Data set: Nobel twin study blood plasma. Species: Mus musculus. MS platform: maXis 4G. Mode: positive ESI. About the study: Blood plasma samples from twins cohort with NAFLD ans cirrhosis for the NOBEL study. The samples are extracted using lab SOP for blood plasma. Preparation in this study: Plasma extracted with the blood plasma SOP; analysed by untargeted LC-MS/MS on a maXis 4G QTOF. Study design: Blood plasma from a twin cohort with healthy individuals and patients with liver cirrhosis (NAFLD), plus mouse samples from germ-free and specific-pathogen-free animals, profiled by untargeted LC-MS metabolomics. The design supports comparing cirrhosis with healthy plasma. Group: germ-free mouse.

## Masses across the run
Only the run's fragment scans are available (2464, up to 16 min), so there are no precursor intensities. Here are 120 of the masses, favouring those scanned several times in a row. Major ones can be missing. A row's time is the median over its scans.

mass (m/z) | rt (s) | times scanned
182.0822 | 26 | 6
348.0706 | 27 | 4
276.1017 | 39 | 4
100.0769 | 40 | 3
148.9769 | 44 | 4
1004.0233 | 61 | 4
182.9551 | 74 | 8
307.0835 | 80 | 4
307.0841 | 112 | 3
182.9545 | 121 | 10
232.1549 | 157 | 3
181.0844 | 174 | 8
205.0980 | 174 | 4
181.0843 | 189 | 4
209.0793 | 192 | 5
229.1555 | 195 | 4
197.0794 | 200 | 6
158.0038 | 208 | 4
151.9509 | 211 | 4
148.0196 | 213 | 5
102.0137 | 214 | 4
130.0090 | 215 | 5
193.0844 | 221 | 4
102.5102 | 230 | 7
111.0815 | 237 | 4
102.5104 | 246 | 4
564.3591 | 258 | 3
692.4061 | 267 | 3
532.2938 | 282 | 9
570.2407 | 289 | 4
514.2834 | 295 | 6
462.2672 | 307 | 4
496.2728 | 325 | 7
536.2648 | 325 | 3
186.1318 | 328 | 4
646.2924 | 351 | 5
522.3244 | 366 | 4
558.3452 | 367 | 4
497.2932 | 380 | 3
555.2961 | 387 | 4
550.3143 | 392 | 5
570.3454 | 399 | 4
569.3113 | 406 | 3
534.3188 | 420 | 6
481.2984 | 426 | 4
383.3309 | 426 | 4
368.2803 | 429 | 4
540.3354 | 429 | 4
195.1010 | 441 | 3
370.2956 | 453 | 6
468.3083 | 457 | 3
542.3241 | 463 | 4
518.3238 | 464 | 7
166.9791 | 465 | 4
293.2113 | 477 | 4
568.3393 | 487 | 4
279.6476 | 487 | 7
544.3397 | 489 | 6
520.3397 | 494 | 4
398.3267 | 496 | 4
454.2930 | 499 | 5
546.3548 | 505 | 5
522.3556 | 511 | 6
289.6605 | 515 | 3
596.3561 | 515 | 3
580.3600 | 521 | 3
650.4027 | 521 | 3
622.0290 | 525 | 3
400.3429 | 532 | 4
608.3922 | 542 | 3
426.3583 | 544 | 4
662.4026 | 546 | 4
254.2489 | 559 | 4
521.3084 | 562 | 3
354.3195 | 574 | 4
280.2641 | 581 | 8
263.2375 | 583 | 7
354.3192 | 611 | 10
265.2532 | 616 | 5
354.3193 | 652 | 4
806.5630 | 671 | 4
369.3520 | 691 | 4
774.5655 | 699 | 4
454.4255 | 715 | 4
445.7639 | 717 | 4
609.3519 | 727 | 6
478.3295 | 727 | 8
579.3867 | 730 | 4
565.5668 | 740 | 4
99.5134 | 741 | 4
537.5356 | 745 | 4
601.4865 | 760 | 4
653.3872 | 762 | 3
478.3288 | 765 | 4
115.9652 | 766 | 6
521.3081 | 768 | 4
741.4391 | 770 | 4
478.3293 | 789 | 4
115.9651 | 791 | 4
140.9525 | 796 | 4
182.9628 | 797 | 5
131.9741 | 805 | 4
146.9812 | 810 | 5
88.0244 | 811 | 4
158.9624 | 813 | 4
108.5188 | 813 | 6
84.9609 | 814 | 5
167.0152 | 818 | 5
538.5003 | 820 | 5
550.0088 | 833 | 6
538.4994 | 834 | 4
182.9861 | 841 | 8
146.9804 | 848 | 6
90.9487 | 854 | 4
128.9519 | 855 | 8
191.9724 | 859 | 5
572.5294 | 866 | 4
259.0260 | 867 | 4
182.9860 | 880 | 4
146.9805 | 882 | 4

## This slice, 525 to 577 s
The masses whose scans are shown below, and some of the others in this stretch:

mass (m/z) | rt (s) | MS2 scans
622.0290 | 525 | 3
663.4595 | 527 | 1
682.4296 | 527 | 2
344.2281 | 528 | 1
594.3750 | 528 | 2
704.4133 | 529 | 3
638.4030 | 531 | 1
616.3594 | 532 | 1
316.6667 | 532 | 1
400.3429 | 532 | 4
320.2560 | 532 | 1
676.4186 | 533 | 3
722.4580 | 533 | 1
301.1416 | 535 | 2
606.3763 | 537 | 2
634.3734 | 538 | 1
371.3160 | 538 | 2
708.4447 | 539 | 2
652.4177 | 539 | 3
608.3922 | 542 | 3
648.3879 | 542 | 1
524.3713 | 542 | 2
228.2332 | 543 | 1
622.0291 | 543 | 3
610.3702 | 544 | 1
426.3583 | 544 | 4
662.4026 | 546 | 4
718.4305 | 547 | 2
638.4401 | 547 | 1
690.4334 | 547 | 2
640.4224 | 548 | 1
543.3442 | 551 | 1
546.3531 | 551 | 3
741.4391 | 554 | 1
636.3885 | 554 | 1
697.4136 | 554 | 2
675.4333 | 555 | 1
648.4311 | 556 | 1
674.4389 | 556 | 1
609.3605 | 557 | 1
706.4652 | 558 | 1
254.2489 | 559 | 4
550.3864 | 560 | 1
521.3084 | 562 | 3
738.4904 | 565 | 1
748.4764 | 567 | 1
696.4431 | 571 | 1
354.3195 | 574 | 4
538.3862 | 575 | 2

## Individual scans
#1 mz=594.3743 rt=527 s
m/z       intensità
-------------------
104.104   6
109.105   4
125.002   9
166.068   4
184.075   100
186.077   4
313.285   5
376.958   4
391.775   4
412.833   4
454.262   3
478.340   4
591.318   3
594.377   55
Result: Tentatively the lipid PC 21:1;O (C29H56NO9P, [M+H]+). Confidence 0.58.
Peak assignments:
  184.075 C5H15NO4P+
  594.377 C29H57NO9P+ precursor

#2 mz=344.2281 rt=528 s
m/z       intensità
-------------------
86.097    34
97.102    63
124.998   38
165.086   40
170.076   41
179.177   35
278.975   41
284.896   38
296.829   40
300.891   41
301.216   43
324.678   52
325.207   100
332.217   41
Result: No confident match or formula.

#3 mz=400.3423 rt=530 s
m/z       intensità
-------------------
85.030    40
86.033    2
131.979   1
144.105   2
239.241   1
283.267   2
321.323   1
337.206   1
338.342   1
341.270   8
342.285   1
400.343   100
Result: Composition C23H46NO4+; not identified further. Confidence 0.98. Class: Fatty Acyls. A better scan would help confirm this.
Peak assignments:
  85.030 C4H5O2+
  341.270 C20H37O4+
  400.343 C23H46NO4+ precursor

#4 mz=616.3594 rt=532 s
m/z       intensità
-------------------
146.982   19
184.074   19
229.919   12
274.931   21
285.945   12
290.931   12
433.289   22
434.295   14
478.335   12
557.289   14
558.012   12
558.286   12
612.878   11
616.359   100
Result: Comes out with scan 1, and together they fit one molecule, C29H56NO9P, as [M+H]+ there and [M+Na]+ here. Tentatively the lipid PC 21:1;O (C29H56NO9P, [M+Na]+).

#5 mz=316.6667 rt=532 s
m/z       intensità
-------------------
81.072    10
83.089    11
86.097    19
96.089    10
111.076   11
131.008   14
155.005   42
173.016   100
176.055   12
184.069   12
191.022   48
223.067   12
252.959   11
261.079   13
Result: Unknown.

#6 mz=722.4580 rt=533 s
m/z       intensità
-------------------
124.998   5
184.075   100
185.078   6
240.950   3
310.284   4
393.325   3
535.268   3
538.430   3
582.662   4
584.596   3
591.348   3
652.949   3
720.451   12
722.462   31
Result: Tentatively the lipid PC 28:2;O3 (C36H68NO11P, [M+H]+). A better scan would help confirm this. Confidence 0.69.
Peak assignments:
  184.075 C5H15NO4P+
  722.462 C36H69NO11P+ precursor

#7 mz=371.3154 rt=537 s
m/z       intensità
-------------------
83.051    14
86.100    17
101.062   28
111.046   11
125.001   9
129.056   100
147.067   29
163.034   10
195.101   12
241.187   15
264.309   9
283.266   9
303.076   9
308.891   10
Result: Composition C22H43O4+; not identified further. Some main peaks are unassigned, so the spectrum may be mixed.

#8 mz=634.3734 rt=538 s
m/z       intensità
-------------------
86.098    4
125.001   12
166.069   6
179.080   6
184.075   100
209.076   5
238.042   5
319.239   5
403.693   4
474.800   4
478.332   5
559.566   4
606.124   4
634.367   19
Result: Tentative composition C31H57NO10P+.
Peak assignments:
  86.098 C5H12N+
  125.001 C2H6O4P+
  184.075 C5H15NO4P+
  478.332 C24H49NO6P+

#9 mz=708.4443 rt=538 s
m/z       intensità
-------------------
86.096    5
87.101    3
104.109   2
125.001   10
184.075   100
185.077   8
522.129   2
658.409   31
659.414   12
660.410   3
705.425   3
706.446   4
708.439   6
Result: Tentative composition C35H67NO11P+.
Peak assignments:
  86.096 C5H12N+
  125.001 C2H6O4P+
  184.075 C5H15NO4P+
  658.409 C34H61NO9P+

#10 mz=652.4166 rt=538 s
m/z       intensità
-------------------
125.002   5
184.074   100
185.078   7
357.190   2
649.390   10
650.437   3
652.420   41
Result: Tentatively the lipid PC 24:1;O2 (C32H62NO10P, [M+H]+). A better scan would help confirm this. Confidence 0.53.
Peak assignments:
  184.074 C5H15NO4P+
  652.420 C32H63NO10P+ precursor

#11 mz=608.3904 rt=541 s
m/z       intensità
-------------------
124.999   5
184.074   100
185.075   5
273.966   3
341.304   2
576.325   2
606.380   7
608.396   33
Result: Tentatively the lipid PC 22:1;O (C30H58NO9P, [M+H]+). A better scan would help confirm this. Confidence 0.74.
Peak assignments:
  184.074 C5H15NO4P+
  608.396 C30H59NO9P+ precursor

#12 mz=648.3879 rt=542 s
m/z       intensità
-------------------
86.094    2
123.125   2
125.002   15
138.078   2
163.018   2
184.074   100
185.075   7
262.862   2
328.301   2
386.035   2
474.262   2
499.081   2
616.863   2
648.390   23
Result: Tentative composition C32H59NO10P+. A better scan would help confirm this. Confidence 0.81.
Peak assignments:
  184.074 C5H15NO4P+
  648.390 C32H59NO10P+ precursor

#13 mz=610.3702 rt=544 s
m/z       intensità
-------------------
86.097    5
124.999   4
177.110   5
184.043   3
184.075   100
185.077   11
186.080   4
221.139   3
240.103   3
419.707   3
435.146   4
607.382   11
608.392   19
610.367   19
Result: Tentatively the lipid PC 21:1;O2 (C29H56NO10P, [M+H]+). A better scan would help confirm this. Confidence 0.69.
Peak assignments:
  86.097 C5H12N+
  184.075 C5H15NO4P+

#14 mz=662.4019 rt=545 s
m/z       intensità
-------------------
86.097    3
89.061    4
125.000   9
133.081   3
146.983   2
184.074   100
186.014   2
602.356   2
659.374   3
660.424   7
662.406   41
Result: C33H61NO10P+; most likely C33H60NO10P as [M+H]+. No structure assigned. Confidence 0.72. Class: Glycerophospholipids.
Peak assignments:
  125.000 C2H6O4P+
  184.074 C5H15NO4P+
  662.406 C33H61NO10P+ precursor

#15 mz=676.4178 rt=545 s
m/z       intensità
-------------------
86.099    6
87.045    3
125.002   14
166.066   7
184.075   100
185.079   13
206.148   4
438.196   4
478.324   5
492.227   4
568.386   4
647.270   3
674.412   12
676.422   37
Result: Likely the lipid PC 26:3;O2 (C34H62NO10P, [M+H]+). Confidence 0.75.
Peak assignments:
  166.066 C12H8N+
  184.075 C5H15NO4P+
  676.422 C34H63NO10P+ precursor

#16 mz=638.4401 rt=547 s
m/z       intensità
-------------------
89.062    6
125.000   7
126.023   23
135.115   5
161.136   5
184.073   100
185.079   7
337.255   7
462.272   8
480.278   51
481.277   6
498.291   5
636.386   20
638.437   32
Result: C32H65NO9P+; most likely C32H64NO9P as [M+H]+. No structure assigned. Confidence 0.83. Class: Glycerophospholipids.
Peak assignments:
  125.000 C2H6O4P+
  184.073 C5H15NO4P+
  337.255 C24H33O+
  638.437 C32H65NO9P+ precursor

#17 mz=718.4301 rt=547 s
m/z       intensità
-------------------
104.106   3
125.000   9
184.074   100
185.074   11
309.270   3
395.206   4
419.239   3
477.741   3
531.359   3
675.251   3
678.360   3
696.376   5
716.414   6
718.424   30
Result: Tentatively the lipid PC 28:4;O3 (C36H64NO11P, [M+H]+). Confidence 0.58.
Peak assignments:
  125.000 C2H6O4P+
  184.074 C5H15NO4P+

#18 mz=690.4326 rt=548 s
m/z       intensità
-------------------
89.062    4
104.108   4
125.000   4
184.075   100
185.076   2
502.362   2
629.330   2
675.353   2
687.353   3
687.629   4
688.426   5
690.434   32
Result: Tentatively the lipid PS 29:2 (C35H64NO10P, [M+H]+). Confidence 0.52.
Peak assignments:
  125.000 C2H6O4P+
  184.075 C5H15NO4P+
  690.434 C35H65NO10P+ precursor

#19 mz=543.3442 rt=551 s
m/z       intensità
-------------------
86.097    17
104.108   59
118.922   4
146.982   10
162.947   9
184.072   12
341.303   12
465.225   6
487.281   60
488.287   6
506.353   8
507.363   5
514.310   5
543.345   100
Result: Not annotated.

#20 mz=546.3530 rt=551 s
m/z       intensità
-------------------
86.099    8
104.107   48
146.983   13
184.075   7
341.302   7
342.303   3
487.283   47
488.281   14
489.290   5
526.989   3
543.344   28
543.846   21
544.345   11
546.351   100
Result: Neutral losses: C3H9N to 487.283.

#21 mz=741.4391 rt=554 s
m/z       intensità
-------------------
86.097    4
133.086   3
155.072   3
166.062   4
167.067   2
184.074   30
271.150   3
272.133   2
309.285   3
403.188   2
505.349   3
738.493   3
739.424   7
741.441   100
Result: No annotation.

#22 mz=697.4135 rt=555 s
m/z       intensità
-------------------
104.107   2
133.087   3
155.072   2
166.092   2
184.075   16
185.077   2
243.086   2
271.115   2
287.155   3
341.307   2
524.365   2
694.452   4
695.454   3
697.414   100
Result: Not annotated.

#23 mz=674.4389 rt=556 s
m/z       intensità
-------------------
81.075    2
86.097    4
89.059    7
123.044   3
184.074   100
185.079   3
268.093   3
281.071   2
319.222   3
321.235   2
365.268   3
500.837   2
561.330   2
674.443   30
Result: Tentative composition C35H65NO9P+. Confidence 0.76.
Peak assignments:
  184.074 C5H15NO4P+
  674.443 C35H65NO9P+ precursor

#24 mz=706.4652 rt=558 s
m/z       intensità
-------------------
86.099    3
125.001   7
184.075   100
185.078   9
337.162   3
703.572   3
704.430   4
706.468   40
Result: C36H69NO10P+; most likely C36H68NO10P as [M+H]+. No structure assigned. Confidence 0.73. Class: Glycerophospholipids.
Peak assignments:
  125.001 C2H6O4P+
  184.075 C5H15NO4P+
  706.468 C36H69NO10P+ precursor

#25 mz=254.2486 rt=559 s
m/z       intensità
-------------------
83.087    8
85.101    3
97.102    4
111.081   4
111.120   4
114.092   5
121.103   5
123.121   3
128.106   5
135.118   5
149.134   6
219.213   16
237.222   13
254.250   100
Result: Likely the lipid FA 16:1 amide (C16H31NO, [M+H]+). Confidence 0.75.
Peak assignments:
  83.087 C6H11+
  85.101 C6H13+
  97.102 C7H13+
  111.081 C7H11O+
  114.092 C6H12NO+
  135.118 C10H15+
  219.213 C16H27+
  237.222 C16H29O+
  254.250 C16H32NO+ precursor

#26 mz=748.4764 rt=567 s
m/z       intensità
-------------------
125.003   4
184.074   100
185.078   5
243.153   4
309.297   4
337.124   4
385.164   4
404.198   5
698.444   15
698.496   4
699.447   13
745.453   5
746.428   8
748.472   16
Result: Tentative composition C38H71NO11P+. Confidence 0.83.
Peak assignments:
  184.074 C5H15NO4P+
  698.444 C37H65NO9P+
  699.447 C37H66NO9P+•
  748.472 C38H71NO11P+ precursor

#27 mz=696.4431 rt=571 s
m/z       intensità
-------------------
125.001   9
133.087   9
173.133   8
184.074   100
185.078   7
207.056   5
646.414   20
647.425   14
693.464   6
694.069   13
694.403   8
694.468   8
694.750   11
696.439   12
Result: Unassigned.

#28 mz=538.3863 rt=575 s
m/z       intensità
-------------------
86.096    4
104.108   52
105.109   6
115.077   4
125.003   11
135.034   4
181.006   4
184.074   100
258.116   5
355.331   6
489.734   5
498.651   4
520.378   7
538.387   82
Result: [M+H]+ of LPC 19:0, C27H56NO7P (rule-based lipid annotation).
Peak assignments:
  104.108 C5H14NO+
  181.006 C8H6O3P+
  184.074 C5H15NO4P+
  520.378 C27H55NO6P+
  538.387 C27H57NO7P+ precursor

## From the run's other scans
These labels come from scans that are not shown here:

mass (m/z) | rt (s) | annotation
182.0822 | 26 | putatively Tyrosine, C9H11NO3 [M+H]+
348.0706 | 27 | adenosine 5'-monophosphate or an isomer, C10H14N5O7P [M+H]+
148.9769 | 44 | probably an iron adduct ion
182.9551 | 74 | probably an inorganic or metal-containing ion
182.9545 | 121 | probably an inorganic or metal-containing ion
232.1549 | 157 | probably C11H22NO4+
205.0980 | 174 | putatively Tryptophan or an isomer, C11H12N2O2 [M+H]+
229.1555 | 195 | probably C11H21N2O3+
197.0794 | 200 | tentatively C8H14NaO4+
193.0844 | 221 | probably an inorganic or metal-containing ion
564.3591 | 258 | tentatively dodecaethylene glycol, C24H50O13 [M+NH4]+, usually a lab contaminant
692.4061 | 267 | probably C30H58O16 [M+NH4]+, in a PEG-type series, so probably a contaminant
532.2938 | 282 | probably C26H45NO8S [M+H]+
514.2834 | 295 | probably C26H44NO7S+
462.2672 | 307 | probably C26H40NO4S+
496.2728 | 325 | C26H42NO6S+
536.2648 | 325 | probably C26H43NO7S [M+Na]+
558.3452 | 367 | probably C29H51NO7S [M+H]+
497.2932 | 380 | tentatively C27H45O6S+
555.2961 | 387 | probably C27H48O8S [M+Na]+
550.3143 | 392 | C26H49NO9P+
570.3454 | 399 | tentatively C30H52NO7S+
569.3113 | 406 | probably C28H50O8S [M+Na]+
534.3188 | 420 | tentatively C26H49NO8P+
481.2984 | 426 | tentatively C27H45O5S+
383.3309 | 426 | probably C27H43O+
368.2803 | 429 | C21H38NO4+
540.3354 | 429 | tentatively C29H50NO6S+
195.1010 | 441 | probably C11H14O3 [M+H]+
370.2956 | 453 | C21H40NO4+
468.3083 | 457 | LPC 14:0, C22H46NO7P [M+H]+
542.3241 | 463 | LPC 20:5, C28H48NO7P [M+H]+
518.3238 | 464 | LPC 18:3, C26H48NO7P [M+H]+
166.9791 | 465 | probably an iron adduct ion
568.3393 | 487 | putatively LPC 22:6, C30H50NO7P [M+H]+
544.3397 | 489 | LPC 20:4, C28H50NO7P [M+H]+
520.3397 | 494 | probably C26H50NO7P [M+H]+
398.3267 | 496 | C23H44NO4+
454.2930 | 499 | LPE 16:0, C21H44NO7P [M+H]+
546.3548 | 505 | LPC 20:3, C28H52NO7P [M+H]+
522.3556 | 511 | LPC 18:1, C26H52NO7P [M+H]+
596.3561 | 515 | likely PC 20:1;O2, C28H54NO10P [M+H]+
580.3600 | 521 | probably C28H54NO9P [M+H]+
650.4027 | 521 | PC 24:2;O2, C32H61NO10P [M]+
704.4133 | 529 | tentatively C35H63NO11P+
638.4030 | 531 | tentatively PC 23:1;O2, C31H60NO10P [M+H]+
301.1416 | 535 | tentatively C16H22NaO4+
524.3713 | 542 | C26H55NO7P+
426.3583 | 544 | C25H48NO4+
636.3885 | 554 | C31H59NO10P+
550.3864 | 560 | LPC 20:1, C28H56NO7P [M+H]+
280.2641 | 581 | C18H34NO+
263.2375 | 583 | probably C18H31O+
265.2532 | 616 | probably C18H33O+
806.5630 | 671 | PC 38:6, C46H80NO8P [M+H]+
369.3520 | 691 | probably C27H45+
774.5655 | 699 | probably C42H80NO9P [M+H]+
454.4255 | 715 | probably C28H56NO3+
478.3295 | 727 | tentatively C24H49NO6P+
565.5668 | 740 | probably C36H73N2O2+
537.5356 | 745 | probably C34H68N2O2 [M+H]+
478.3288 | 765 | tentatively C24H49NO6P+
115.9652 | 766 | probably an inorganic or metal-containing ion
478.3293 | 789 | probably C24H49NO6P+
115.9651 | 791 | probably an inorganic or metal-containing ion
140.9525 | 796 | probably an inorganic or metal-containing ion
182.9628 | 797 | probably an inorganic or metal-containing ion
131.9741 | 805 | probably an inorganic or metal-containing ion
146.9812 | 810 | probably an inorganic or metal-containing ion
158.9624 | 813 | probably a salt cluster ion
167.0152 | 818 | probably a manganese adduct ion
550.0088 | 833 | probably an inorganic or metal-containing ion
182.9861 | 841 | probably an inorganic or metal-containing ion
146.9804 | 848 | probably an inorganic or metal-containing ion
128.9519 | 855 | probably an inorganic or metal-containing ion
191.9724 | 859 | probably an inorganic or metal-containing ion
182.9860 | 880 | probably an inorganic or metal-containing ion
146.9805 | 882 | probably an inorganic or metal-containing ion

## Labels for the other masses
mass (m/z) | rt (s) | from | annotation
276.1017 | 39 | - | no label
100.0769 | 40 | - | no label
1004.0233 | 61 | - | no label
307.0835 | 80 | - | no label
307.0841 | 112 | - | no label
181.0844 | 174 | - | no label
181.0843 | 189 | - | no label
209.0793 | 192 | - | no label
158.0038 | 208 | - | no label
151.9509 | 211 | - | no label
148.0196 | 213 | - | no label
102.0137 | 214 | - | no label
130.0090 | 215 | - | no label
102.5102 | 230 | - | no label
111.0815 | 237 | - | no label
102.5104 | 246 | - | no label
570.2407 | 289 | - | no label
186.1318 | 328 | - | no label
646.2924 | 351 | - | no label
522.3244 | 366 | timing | probably [M+H-2H2O]+ of the molecule that gives 558.3452 (C29H51NO7S)
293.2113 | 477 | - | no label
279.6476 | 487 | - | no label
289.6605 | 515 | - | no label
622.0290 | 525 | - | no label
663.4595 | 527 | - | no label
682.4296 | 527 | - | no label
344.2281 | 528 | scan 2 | no label
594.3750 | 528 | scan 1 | tentatively PC 21:1;O, C29H56NO9P [M+H]+
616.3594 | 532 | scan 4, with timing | probably [M+Na]+ of the molecule that gives 594.3750 (tentatively PC 21:1;O)
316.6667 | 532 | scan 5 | no label
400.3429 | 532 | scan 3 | probably C23H46NO4+
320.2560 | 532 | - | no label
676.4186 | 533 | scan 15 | likely PC 26:3;O2, C34H62NO10P [M+H]+
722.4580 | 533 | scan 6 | tentatively PC 28:2;O3, C36H68NO11P [M+H]+
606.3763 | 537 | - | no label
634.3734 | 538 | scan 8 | tentatively C31H57NO10P+
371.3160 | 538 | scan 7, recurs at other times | probably C22H43O4+ (the spectrum may be mixed) (perhaps background, or a peak's tail)
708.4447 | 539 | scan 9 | tentatively C35H67NO11P+
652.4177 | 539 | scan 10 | tentatively PC 24:1;O2, C32H62NO10P [M+H]+
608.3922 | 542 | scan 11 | tentatively PC 22:1;O, C30H58NO9P [M+H]+
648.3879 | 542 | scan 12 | tentatively C32H59NO10P+
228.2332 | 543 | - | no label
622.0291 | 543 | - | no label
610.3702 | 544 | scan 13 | tentatively PC 21:1;O2, C29H56NO10P [M+H]+
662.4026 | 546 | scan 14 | probably C33H60NO10P [M+H]+
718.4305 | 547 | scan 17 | tentatively PC 28:4;O3, C36H64NO11P [M+H]+
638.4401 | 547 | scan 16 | probably C32H64NO9P [M+H]+
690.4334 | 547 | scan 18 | tentatively PS 29:2, C35H64NO10P [M+H]+
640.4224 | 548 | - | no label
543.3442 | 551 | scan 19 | no label
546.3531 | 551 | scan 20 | no label
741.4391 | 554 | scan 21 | no label
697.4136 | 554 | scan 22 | no label
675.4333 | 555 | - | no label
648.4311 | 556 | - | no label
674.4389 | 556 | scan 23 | tentatively C35H65NO9P+
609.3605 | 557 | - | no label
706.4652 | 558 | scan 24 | probably C36H68NO10P [M+H]+
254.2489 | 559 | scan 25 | likely FA 16:1 amide, C16H31NO [M+H]+
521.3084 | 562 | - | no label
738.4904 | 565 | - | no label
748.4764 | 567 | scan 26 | tentatively C38H71NO11P+
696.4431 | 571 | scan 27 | no label
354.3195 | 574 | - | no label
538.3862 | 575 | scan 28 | LPC 19:0, C27H56NO7P [M+H]+
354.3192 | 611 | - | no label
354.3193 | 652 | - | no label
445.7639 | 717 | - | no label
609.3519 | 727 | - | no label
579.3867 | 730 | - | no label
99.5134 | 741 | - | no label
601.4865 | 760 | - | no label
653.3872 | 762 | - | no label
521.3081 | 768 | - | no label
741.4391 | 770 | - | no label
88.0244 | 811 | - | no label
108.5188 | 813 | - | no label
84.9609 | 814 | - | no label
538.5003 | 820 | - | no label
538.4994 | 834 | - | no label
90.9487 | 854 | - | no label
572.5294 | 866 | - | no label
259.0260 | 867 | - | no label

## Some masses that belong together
- At 367 s, 2 masses probably come from one molecule, C29H51NO7S: 558.3452 [M+H]+ and 522.3244 [M+H-2H2O]+.
- At 528 s, 2 masses probably come from one molecule, tentatively PC 21:1;O (C29H56NO9P): 594.3750 [M+H]+ and 616.3594 [M+Na]+.